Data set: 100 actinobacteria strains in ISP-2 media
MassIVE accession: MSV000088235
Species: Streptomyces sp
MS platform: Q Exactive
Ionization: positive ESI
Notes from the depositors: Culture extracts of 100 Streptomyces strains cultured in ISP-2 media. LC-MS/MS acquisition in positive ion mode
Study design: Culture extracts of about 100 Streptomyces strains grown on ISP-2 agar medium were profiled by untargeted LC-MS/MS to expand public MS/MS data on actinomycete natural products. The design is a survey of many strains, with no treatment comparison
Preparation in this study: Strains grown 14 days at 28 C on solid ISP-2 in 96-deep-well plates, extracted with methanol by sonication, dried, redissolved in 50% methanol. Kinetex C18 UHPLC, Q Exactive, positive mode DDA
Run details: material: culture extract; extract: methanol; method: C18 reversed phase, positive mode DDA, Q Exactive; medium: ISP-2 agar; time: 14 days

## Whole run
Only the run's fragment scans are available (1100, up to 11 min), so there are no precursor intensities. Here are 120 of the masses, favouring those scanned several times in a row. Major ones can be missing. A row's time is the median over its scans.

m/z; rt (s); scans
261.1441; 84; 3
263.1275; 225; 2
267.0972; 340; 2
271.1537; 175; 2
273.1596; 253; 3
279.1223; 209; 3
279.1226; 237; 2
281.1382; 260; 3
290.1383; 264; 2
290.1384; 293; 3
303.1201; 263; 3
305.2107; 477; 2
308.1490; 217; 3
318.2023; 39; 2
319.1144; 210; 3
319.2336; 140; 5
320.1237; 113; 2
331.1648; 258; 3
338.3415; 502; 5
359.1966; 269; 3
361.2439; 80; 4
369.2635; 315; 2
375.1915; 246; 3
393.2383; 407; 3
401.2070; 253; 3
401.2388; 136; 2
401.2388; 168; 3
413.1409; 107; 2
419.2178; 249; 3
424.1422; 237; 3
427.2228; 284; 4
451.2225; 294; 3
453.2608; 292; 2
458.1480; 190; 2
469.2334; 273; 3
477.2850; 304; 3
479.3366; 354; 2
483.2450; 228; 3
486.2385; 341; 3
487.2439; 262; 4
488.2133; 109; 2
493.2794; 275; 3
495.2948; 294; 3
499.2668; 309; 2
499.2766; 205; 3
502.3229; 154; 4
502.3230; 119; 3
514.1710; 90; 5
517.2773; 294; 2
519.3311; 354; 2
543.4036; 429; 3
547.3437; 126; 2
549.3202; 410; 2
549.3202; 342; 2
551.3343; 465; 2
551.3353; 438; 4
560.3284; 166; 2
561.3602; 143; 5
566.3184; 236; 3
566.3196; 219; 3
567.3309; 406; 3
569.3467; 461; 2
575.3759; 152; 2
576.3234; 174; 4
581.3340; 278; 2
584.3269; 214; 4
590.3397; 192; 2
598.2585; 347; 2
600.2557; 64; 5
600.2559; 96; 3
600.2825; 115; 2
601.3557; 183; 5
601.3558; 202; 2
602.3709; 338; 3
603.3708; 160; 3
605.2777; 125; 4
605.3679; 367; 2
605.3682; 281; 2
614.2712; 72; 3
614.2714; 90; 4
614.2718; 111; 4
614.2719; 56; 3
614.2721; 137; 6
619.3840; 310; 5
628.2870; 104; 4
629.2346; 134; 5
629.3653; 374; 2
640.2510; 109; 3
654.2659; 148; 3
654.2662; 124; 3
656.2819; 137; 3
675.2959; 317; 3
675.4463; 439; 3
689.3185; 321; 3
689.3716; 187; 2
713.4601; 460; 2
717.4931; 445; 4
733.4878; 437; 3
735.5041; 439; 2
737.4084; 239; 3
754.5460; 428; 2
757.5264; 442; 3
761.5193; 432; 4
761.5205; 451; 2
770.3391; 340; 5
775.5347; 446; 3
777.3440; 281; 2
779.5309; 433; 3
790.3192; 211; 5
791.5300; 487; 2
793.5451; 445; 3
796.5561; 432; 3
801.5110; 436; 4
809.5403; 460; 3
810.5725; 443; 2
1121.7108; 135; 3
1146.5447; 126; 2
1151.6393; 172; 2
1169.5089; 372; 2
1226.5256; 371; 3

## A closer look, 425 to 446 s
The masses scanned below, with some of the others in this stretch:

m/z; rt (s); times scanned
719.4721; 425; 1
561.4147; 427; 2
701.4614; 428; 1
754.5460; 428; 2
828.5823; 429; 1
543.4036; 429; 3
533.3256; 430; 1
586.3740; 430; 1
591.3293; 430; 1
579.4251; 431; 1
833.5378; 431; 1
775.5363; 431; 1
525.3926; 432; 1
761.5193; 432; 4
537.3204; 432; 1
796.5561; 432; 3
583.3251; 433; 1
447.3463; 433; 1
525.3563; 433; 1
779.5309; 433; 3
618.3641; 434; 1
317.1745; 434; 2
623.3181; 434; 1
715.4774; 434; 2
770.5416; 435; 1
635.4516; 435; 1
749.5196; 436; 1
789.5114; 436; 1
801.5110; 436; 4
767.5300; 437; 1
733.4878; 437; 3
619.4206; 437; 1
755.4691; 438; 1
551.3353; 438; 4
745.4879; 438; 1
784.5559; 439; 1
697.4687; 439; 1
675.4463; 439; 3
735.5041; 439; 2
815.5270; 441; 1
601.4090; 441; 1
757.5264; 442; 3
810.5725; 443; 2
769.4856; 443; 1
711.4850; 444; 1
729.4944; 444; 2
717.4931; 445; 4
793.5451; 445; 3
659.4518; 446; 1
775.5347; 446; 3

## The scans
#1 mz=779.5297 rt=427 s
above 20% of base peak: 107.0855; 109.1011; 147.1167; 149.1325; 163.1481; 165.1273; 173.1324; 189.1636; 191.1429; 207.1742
Likely formula C44H74O11 ([M+H]+, ion C44H75O11+). A better scan would help confirm this. Confidence 0.73.
Annotated peaks:
- m/z 207.1742 C14H23O+
- m/z 191.1429 C13H19O+
- m/z 189.1636 C14H21+
- m/z 173.1324 C13H17+
- m/z 165.1273 C11H17O+
- m/z 163.1481 C12H19+
- m/z 149.1325 C11H17+
- m/z 147.1167 C11H15+
- m/z 109.1011 C8H13+
- m/z 107.0855 C8H11+

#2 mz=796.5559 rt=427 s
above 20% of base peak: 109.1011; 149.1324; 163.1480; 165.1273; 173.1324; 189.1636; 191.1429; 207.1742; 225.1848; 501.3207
Appears at about the same time as scan 1, and together they fit one molecule, C44H74O11, as [M+H]+ there and [M+NH4]+ here. So this ion is probably C44H78NO11+.
Annotated peaks:
- m/z 225.1848 C14H25O2+
- m/z 207.1742 C14H23O+
- m/z 191.1429 C13H19O+
- m/z 189.1636 C14H21+
- m/z 173.1324 C13H17+
- m/z 165.1273 C11H17O+
- m/z 163.1480 C12H19+
- m/z 149.1324 C11H17+
- m/z 109.1011 C8H13+
Candidates for C44H74O11 [M+NH4]+, with the chance of each:
- Oligomycin SC-II, CCC1C=CC=CCC(C)C(O)C(C)(O)C(=O)CC(O)C(C)C(O)C(C)C(O)C(C)C=CC(=O)OC2C(C)C(CC1)OC1(CCC(C)C(CC(C)O)O1)C2C 0.15
- none of these 0.85

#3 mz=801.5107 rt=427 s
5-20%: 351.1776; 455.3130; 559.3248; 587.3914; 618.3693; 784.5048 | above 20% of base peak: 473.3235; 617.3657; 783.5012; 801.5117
Comes out with scan 1, and the two masses fit one molecule, C44H74O11, as [M+H]+ there and [M+Na]+ here. So this ion is probably C44H74NaO11+.
Annotated peaks:
- m/z 801.5117 precursor
- m/z 783.5012 C44H72NaO10+
- m/z 587.3914 C33H56NaO7+
- m/z 473.3235 C27H46NaO5+
- m/z 455.3130 C27H44NaO4+
- m/z 351.1776 C17H28NaO6+

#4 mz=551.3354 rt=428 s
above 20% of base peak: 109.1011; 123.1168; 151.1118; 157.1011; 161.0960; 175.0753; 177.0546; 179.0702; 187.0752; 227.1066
Likely formula C34H46O6 ([M+H]+, ion C34H47O6+). Confidence 0.95.
Annotated peaks:
- m/z 227.1066 C15H15O2+
- m/z 187.0752 C12H11O2+
- m/z 179.0702 C10H11O3+
- m/z 177.0546 C10H9O3+
- m/z 175.0753 C11H11O2+
- m/z 161.0960 C11H13O+
- m/z 157.1011 C12H13+
- m/z 151.1118 C10H15O+
- m/z 123.1168 C9H15+
- m/z 109.1011 C8H13+

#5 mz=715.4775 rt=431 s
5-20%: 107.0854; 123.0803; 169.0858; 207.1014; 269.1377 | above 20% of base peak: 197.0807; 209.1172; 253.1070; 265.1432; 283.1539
Tentative composition C42H67O9+. Another ion of the same compound would help confirm this. Confidence 0.78.
Annotated peaks:
- m/z 283.1539 C15H23O5+
- m/z 269.1377 C14H21O5+
- m/z 265.1432 C15H21O4+
- m/z 253.1070 C13H17O5+
- m/z 209.1172 C12H17O3+
- m/z 207.1014 C12H15O3+
- m/z 197.0807 C10H13O4+
- m/z 169.0858 C9H13O3+
- m/z 107.0854 C8H11+

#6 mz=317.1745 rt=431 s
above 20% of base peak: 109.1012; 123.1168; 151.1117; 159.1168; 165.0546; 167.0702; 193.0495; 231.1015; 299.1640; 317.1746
The ion is C19H25O4+. Confidence 1.00.
Annotated peaks:
- m/z 317.1746 precursor
- m/z 299.1640 C19H23O3+
- m/z 231.1015 C14H15O3+
- m/z 193.0495 C10H9O4+
- m/z 167.0702 C9H11O3+
- m/z 165.0546 C9H9O3+
- m/z 159.1168 C12H15+
- m/z 151.1117 C10H15O+
- m/z 123.1168 C9H15+
- m/z 109.1012 C8H13+

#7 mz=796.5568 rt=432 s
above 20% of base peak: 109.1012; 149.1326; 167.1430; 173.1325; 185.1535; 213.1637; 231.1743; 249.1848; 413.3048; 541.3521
Comes out with scan 1, and together they fit one molecule, C44H74O11, as [M+H]+ there and [M+NH4]+ here. That would make the ion C44H78NO11+.
Annotated peaks:
- m/z 413.3048 C27H41O3+
- m/z 249.1848 C16H25O2+
- m/z 231.1743 C16H23O+
- m/z 213.1637 C16H21+
- m/z 185.1535 C11H21O2+
- m/z 173.1325 C13H17+
- m/z 167.1430 C11H19O+
- m/z 149.1326 C11H17+
- m/z 109.1012 C8H13+

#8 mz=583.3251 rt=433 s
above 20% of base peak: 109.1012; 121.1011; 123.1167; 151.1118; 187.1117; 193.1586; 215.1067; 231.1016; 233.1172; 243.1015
Likely formula C34H46O8 ([M+H]+, ion C34H47O8+). Confidence 0.85.
Annotated peaks:
- m/z 243.1015 C15H15O3+
- m/z 233.1172 C14H17O3+
- m/z 231.1016 C14H15O3+
- m/z 215.1067 C14H15O2+
- m/z 193.1586 C13H21O+
- m/z 187.1117 C13H15O+
- m/z 151.1118 C10H15O+
- m/z 123.1167 C9H15+
- m/z 121.1011 C9H13+
- m/z 109.1012 C8H13+

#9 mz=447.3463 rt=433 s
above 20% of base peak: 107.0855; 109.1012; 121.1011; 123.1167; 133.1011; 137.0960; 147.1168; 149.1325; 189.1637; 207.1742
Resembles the [M+H-H2O]+ spectrum of Obeticholic acid (CCC1C(O)C2C3CCC(C(C)CCC(=O)O)C3(C)CCC2C2(C)CCC(O)CC12, m/z 403.3207); the precursor differs by +C2H4O. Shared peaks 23, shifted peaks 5. That gives C28H47O4+. The link is tentative.
Annotated peaks:
- m/z 207.1742 C14H23O+
- m/z 189.1637 C14H21+
- m/z 149.1325 C11H17+
- m/z 147.1168 C11H15+
- m/z 137.0960 C9H13O+
- m/z 133.1011 C10H13+
- m/z 123.1167 C9H15+
- m/z 121.1011 C9H13+
- m/z 109.1012 C8H13+
- m/z 107.0855 C8H11+

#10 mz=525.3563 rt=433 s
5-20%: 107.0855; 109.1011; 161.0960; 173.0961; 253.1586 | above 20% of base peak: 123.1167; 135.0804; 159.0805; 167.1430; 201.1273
Formula candidates: C33H49O5+, score 0.87. If C33H49O5+: fragment formulas: 253.1586 C18H21O+, 201.1273 C14H17O+, 173.0961 C12H13O+, 167.1430 C11H19O+, 161.0960 C11H13O+, 159.0805 C11H11O+, 135.0804 C9H11O+, 123.1167 C9H15+, 109.1011 C8H13+, 107.0855 C8H11+.

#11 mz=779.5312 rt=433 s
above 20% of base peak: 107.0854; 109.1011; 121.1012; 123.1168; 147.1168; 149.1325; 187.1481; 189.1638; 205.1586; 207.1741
Likely formula C44H74O11 ([M+H]+, ion C44H75O11+). Confidence 0.81.
Annotated peaks:
- m/z 207.1741 C14H23O+
- m/z 205.1586 C14H21O+
- m/z 189.1638 C14H21+
- m/z 187.1481 C14H19+
- m/z 149.1325 C11H17+
- m/z 147.1168 C11H15+
- m/z 123.1168 C9H15+
- m/z 121.1012 C9H13+
- m/z 109.1011 C8H13+
- m/z 107.0854 C8H11+

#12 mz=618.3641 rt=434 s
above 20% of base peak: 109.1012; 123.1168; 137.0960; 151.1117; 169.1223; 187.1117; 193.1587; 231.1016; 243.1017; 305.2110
[M+NH4]+ of C34H48O9; a weak lead is 5-Oxoavermectin ''2a'' aglycone, CCC(C)C1OC2(CC3CC(CC=C(C)C(O)C(C)C=CC=C4COC5C(=O)C(C)=CC(C(=O)O3)C45O)O2)CC(O)C1C or something close to it. Confidence 0.51.
Annotated peaks:
- m/z 305.2110 C19H29O3+
- m/z 243.1017 C15H15O3+
- m/z 231.1016 C14H15O3+
- m/z 193.1587 C13H21O+
- m/z 187.1117 C13H15O+
- m/z 169.1223 C10H17O2+
- m/z 151.1117 C10H15O+
- m/z 137.0960 C9H13O+
- m/z 123.1168 C9H15+
- m/z 109.1012 C8H13+

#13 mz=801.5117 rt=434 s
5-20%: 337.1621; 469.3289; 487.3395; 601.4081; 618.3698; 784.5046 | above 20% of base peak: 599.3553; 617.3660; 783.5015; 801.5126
Elutes with scan 1, and the two masses fit one molecule, C44H74O11, as [M+H]+ there and [M+Na]+ here. So this ion is probably C44H74NaO11+.
Annotated peaks:
- m/z 801.5126 precursor
- m/z 783.5015 C44H72NaO10+
- m/z 599.3553 C33H52NaO8+
- m/z 469.3289 C28H46NaO4+
- m/z 337.1621 C16H26NaO6+

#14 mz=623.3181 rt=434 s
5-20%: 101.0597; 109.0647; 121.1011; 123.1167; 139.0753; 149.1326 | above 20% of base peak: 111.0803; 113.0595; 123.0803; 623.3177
Appears at about the same time as scan 12, and the two masses fit one molecule, C34H48O9, as [M+NH4]+ there and [M+Na]+ here. The ion is then C34H48NaO9+.
Annotated peaks:
- m/z 623.3177 precursor
- m/z 149.1326 C11H17+
- m/z 139.0753 C8H11O2+
- m/z 123.1167 C9H15+
- m/z 121.1011 C9H13+
- m/z 113.0595 C6H9O2+
- m/z 111.0803 C7H11O+
- m/z 109.0647 C7H9O+
- m/z 101.0597 C5H9O2+

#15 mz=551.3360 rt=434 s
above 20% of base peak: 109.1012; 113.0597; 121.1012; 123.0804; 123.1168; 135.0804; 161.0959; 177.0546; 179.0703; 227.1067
Likely formula C34H46O6 ([M+H]+, ion C34H47O6+). Confidence 0.94.
Annotated peaks:
- m/z 227.1067 C15H15O2+
- m/z 179.0703 C10H11O3+
- m/z 177.0546 C10H9O3+
- m/z 161.0959 C11H13O+
- m/z 135.0804 C9H11O+
- m/z 123.1168 C9H15+
- m/z 121.1012 C9H13+
- m/z 113.0597 C6H9O2+
- m/z 109.1012 C8H13+

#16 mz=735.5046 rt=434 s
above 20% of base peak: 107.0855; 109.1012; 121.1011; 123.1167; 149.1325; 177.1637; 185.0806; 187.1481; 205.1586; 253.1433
Low-mass fragments fit 149.1325 C11H17+, 123.1167 C9H15+, 121.1011 C9H13+, 109.1012 C8H13+, 107.0855 C8H11+. Formula candidates: C42H71O10+, score 0.40; C41H72N2O7P+, score 0.13.

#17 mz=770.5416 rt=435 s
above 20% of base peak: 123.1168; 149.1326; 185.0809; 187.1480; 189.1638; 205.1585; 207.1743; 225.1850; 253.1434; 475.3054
Low-mass fragments fit 149.1326 C11H17+, 123.1168 C9H15+.

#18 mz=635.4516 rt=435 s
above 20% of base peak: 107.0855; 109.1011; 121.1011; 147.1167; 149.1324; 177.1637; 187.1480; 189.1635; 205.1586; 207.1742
Tentative composition C37H63O8+. Confidence 0.55.
Annotated peaks:
- m/z 207.1742 C14H23O+
- m/z 205.1586 C14H21O+
- m/z 189.1635 C14H21+
- m/z 187.1480 C14H19+
- m/z 177.1637 C13H21+
- m/z 149.1324 C11H17+
- m/z 147.1167 C11H15+
- m/z 121.1011 C9H13+
- m/z 109.1011 C8H13+
- m/z 107.0855 C8H11+

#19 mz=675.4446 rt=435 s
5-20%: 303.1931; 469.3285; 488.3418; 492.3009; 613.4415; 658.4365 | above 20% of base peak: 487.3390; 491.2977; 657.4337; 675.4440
Precursor loses H2O to 657.4337.

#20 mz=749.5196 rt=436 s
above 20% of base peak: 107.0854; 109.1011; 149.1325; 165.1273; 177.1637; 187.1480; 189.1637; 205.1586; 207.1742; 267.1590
Tentative composition C43H73O10+. Confidence 0.81.
Annotated peaks:
- m/z 267.1590 C15H23O4+
- m/z 207.1742 C14H23O+
- m/z 205.1586 C14H21O+
- m/z 189.1637 C14H21+
- m/z 187.1480 C14H19+
- m/z 177.1637 C13H21+
- m/z 165.1273 C11H17O+
- m/z 149.1325 C11H17+
- m/z 109.1011 C8H13+
- m/z 107.0854 C8H11+

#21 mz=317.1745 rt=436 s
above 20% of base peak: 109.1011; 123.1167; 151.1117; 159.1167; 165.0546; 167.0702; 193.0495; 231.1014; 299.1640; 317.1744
The ion is C19H25O4+. Confidence 1.00.
Annotated peaks:
- m/z 317.1744 precursor
- m/z 299.1640 C19H23O3+
- m/z 231.1014 C14H15O3+
- m/z 193.0495 C10H9O4+
- m/z 167.0702 C9H11O3+
- m/z 165.0546 C9H9O3+
- m/z 159.1167 C12H15+
- m/z 151.1117 C10H15O+
- m/z 123.1167 C9H15+
- m/z 109.1011 C8H13+

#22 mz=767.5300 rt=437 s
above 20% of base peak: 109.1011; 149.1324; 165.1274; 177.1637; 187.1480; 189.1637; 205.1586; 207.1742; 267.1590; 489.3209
Tentative composition C43H75O11+. Another ion of the same compound would help confirm this. Confidence 0.75.
Annotated peaks:
- m/z 489.3209 C29H45O6+
- m/z 267.1590 C15H23O4+
- m/z 207.1742 C14H23O+
- m/z 205.1586 C14H21O+
- m/z 189.1637 C14H21+
- m/z 187.1480 C14H19+
- m/z 177.1637 C13H21+
- m/z 165.1274 C11H17O+
- m/z 149.1324 C11H17+
- m/z 109.1011 C8H13+

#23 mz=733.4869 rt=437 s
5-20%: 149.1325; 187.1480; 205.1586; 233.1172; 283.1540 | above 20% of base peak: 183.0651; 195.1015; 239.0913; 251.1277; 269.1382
Tentative composition C42H69O10+. Confidence 0.72.
Annotated peaks:
- m/z 283.1540 C15H23O5+
- m/z 269.1382 C14H21O5+
- m/z 251.1277 C14H19O4+
- m/z 239.0913 C12H15O5+
- m/z 233.1172 C14H17O3+
- m/z 205.1586 C14H21O+
- m/z 195.1015 C11H15O3+
- m/z 187.1480 C14H19+
- m/z 183.0651 C9H11O4+
- m/z 149.1325 C11H17+

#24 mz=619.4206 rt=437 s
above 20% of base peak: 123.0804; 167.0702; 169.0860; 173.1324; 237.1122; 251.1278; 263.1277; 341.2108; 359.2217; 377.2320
Tentative composition C36H59O8+. Confidence 0.58.
Annotated peaks:
- m/z 377.2320 C22H33O5+
- m/z 359.2217 C22H31O4+
- m/z 341.2108 C22H29O3+
- m/z 263.1277 C15H19O4+
- m/z 251.1278 C14H19O4+
- m/z 237.1122 C13H17O4+
- m/z 173.1324 C13H17+
- m/z 169.0860 C9H13O3+
- m/z 167.0702 C9H11O3+

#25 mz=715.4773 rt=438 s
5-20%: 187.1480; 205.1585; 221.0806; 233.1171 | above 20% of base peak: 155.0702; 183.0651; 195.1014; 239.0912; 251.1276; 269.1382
Tentative composition C42H67O9+. Another ion of the same compound would help confirm this. Confidence 0.71.
Annotated peaks:
- m/z 269.1382 C14H21O5+
- m/z 251.1276 C14H19O4+
- m/z 239.0912 C12H15O5+
- m/z 233.1171 C14H17O3+
- m/z 221.0806 C12H13O4+
- m/z 205.1585 C14H21O+
- m/z 195.1014 C11H15O3+
- m/z 187.1480 C14H19+
- m/z 183.0651 C9H11O4+
- m/z 155.0702 C8H11O3+

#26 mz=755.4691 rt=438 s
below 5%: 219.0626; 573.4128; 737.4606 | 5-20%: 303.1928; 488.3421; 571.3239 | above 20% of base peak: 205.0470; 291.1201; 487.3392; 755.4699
Tentative composition C42H68NaO10+. Confidence 0.51.
Annotated peaks:
- m/z 755.4699 precursor
- m/z 737.4606 C42H66NaO9+
- m/z 487.3392 C28H48NaO5+
- m/z 303.1928 C17H28NaO3+
- m/z 291.1201 C14H20NaO5+
- m/z 219.0626 C10H12NaO4+
- m/z 205.0470 C9H10NaO4+

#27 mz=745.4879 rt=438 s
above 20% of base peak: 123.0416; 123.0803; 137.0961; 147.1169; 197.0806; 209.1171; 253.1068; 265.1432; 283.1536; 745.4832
Low-mass fragments fit 147.1169 C11H15+, 137.0961 C9H13O+. Formula candidates: C41H70NaO10+, score 0.10.

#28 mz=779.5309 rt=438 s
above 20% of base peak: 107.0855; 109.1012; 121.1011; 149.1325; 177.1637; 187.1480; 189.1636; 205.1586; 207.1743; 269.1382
Likely formula C44H74O11 ([M+H]+, ion C44H75O11+). Confidence 0.80.
Annotated peaks:
- m/z 269.1382 C14H21O5+
- m/z 207.1743 C14H23O+
- m/z 205.1586 C14H21O+
- m/z 189.1636 C14H21+
- m/z 187.1480 C14H19+
- m/z 177.1637 C13H21+
- m/z 149.1325 C11H17+
- m/z 121.1011 C9H13+
- m/z 109.1012 C8H13+
- m/z 107.0855 C8H11+

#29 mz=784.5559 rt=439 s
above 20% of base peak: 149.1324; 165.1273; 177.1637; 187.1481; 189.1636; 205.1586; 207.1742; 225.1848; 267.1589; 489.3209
Tentative composition C43H78NO11+. Confidence 0.57.
Annotated peaks:
- m/z 267.1589 C15H23O4+
- m/z 225.1848 C14H25O2+
- m/z 207.1742 C14H23O+
- m/z 205.1586 C14H21O+
- m/z 189.1636 C14H21+
- m/z 187.1481 C14H19+
- m/z 177.1637 C13H21+
- m/z 165.1273 C11H17O+
- m/z 149.1324 C11H17+

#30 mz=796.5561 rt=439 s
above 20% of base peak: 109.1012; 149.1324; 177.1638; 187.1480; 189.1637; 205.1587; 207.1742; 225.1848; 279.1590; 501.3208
Elutes with scan 1, and the two masses fit one molecule, C44H74O11, as [M+H]+ there and [M+NH4]+ here. That would make the ion C44H78NO11+.
Annotated peaks:
- m/z 279.1590 C16H23O4+
- m/z 225.1848 C14H25O2+
- m/z 207.1742 C14H23O+
- m/z 205.1587 C14H21O+
- m/z 189.1637 C14H21+
- m/z 187.1480 C14H19+
- m/z 177.1638 C13H21+
- m/z 149.1324 C11H17+
- m/z 109.1012 C8H13+
Candidates for C44H74O11 [M+NH4]+, with the chance of each:
- Oligomycin SC-II, CCC1C=CC=CCC(C)C(O)C(C)(O)C(=O)CC(O)C(C)C(O)C(C)C(O)C(C)C=CC(=O)OC2C(C)C(CC1)OC1(CCC(C)C(CC(C)O)O1)C2C 0.17
- none of these 0.83

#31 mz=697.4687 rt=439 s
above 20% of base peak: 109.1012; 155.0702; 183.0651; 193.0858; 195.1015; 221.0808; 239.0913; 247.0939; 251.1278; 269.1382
Low-mass fragments fit 155.0702 C8H11O3+, 109.1012 C8H13+.

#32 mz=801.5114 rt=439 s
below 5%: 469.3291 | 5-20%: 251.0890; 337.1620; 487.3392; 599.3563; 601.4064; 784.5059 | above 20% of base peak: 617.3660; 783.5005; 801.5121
This mass peaks at the same time as that of scan 1, and the two masses fit one molecule, C44H74O11, as [M+H]+ there and [M+Na]+ here. The ion is then C44H74NaO11+.
Annotated peaks:
- m/z 801.5121 precursor
- m/z 783.5005 C44H72NaO10+
- m/z 601.4064 C34H58NaO7+
- m/z 599.3563 C33H52NaO8+
- m/z 487.3392 C28H48NaO5+
- m/z 337.1620 C16H26NaO6+
- m/z 251.0890 C11H16NaO5+

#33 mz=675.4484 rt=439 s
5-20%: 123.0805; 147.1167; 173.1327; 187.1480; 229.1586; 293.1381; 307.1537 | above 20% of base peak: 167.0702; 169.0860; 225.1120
Low-mass fragments fit 173.1327 C13H17+, 147.1167 C11H15+. Formula candidates: C39H63O9+, score 0.15.

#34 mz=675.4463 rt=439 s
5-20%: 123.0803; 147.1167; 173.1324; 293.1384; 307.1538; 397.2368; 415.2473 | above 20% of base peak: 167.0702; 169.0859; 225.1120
Formula candidates: C39H63O9+, score 0.84. If right, neutral C39H62O9, [M+H]+. If C39H63O9+: peaks explained: 415.2473 C25H35O5+, 397.2368 C25H33O4+, 307.1538 C17H23O5+, 293.1384 C16H21O5+, 225.1120 C12H17O4+, 173.1324 C13H17+, 169.0859 C9H13O3+, 167.0702 C9H11O3+, 147.1167 C11H15+.

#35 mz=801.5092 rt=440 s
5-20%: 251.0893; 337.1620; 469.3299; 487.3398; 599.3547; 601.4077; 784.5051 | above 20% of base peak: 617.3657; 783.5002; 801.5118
This mass peaks at the same time as that of scan 1, and the two masses fit one molecule, C44H74O11, as [M+H]+ there and [M+Na]+ here. So this ion is probably C44H74NaO11+.
Annotated peaks:
- m/z 801.5118 precursor
- m/z 783.5002 C44H72NaO10+
- m/z 599.3547 C33H52NaO8+
- m/z 337.1620 C16H26NaO6+
- m/z 251.0893 C11H16NaO5+

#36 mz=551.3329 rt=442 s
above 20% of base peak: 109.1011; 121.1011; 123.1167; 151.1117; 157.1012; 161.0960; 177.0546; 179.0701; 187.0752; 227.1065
Likely formula C34H46O6 ([M+H]+, ion C34H47O6+). Confidence 0.95.
Annotated peaks:
- m/z 227.1065 C15H15O2+
- m/z 187.0752 C12H11O2+
- m/z 179.0701 C10H11O3+
- m/z 177.0546 C10H9O3+
- m/z 161.0960 C11H13O+
- m/z 157.1012 C12H13+
- m/z 151.1117 C10H15O+
- m/z 123.1167 C9H15+
- m/z 121.1011 C9H13+
- m/z 109.1011 C8H13+

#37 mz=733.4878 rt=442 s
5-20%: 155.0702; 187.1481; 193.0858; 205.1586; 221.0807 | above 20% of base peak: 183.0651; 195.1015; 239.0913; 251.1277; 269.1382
Tentative composition C42H69O10+. Confidence 0.72.
Annotated peaks:
- m/z 269.1382 C14H21O5+
- m/z 251.1277 C14H19O4+
- m/z 239.0913 C12H15O5+
- m/z 221.0807 C12H13O4+
- m/z 205.1586 C14H21O+
- m/z 195.1015 C11H15O3+
- m/z 193.0858 C11H13O3+
- m/z 187.1481 C14H19+
- m/z 183.0651 C9H11O4+
- m/z 155.0702 C8H11O3+

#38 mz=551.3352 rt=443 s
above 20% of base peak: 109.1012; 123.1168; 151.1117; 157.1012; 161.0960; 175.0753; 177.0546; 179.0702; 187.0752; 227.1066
Likely formula C34H46O6 ([M+H]+, ion C34H47O6+). Confidence 0.95.
Annotated peaks:
- m/z 227.1066 C15H15O2+
- m/z 187.0752 C12H11O2+
- m/z 179.0702 C10H11O3+
- m/z 177.0546 C10H9O3+
- m/z 175.0753 C11H11O2+
- m/z 161.0960 C11H13O+
- m/z 157.1012 C12H13+
- m/z 151.1117 C10H15O+
- m/z 123.1168 C9H15+
- m/z 109.1012 C8H13+

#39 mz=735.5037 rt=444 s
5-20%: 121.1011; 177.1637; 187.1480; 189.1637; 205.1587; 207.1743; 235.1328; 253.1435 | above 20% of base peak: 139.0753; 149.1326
Tentative composition C42H71O10+. Another ion of the same compound would help confirm this. Confidence 0.74.
Annotated peaks:
- m/z 253.1435 C14H21O4+
- m/z 235.1328 C14H19O3+
- m/z 207.1743 C14H23O+
- m/z 205.1587 C14H21O+
- m/z 189.1637 C14H21+
- m/z 187.1480 C14H19+
- m/z 177.1637 C13H21+
- m/z 149.1326 C11H17+
- m/z 139.0753 C8H11O2+
- m/z 121.1011 C9H13+

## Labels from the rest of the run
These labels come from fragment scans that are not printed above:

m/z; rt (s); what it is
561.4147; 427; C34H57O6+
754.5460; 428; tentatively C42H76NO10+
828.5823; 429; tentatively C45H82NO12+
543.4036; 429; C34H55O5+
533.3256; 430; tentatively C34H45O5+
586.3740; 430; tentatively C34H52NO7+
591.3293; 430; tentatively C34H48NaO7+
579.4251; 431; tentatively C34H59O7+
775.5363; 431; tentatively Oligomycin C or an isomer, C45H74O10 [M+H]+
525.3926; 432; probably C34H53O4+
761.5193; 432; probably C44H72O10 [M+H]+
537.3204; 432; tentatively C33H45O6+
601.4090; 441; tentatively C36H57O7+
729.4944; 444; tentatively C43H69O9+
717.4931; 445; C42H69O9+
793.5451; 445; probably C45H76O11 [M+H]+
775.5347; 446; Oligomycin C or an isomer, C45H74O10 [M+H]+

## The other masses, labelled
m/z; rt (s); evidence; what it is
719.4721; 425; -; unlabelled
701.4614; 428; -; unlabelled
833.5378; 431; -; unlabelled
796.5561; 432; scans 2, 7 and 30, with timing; probably [M+NH4]+ of the molecule that gives 779.5309 (C44H74O11)
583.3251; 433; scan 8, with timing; probably [M+H-H2O]+ of the molecule that gives 618.3641 (tentatively 5-Oxoavermectin ''2a'' aglycone or an isomer)
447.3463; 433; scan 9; C28H47O4+
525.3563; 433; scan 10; unlabelled
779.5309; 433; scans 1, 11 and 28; probably C44H74O11 [M+H]+
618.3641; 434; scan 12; tentatively 5-Oxoavermectin ''2a'' aglycone or an isomer, C34H48O9 [M+NH4]+
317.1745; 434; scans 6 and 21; C19H25O4+
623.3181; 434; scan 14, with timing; probably [M+Na]+ of the molecule that gives 618.3641 (tentatively 5-Oxoavermectin ''2a'' aglycone or an isomer)
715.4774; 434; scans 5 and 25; tentatively C42H67O9+
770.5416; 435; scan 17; unlabelled
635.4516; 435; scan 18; tentatively C37H63O8+
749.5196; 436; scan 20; tentatively C43H73O10+
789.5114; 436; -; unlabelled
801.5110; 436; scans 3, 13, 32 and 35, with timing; probably [M+Na]+ of the molecule that gives 779.5309 (C44H74O11)
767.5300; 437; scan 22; tentatively C43H75O11+
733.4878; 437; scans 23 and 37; tentatively C42H69O10+
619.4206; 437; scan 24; tentatively C36H59O8+
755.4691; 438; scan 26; tentatively C42H68NaO10+
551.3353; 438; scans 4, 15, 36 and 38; probably C34H46O6 [M+H]+
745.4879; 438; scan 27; unlabelled
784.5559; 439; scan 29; tentatively C43H78NO11+
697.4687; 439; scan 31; unlabelled
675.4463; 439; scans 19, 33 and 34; unlabelled
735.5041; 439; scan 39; tentatively C42H71O10+
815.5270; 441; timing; probably [M+Na]+ of the molecule that gives 793.5451 (C45H76O11)
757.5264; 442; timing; probably [M+H-H2O]+ of the molecule that gives 775.5347 (Oligomycin C or an isomer)
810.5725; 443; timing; probably [M+NH4]+ of the molecule that gives 793.5451 (C45H76O11)
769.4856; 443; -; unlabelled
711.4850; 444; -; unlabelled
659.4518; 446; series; likely a PEG-type polymer or detergent, in a series 44.026 Da apart in neutral mass

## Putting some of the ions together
- At 433 s, 3 masses probably come from one molecule, C44H74O11: 779.5309 [M+H]+, 801.5110 [M+Na]+ and 796.5561 [M+NH4]+.
- At 434 s, 3 masses probably come from one molecule, tentatively 5-Oxoavermectin ''2a'' aglycone or an isomer (C34H48O9): 618.3641 [M+NH4]+, 623.3181 [M+Na]+ and 583.3251 [M+H-H2O]+.
- At 445 s, 3 masses probably come from one molecule, C45H76O11: 793.5451 [M+H]+, 815.5270 [M+Na]+ and 810.5725 [M+NH4]+.
- At 446 s, 2 masses probably come from one molecule, Oligomycin C or an isomer (C45H74O10): 775.5347 [M+H]+ and 757.5264 [M+H-H2O]+.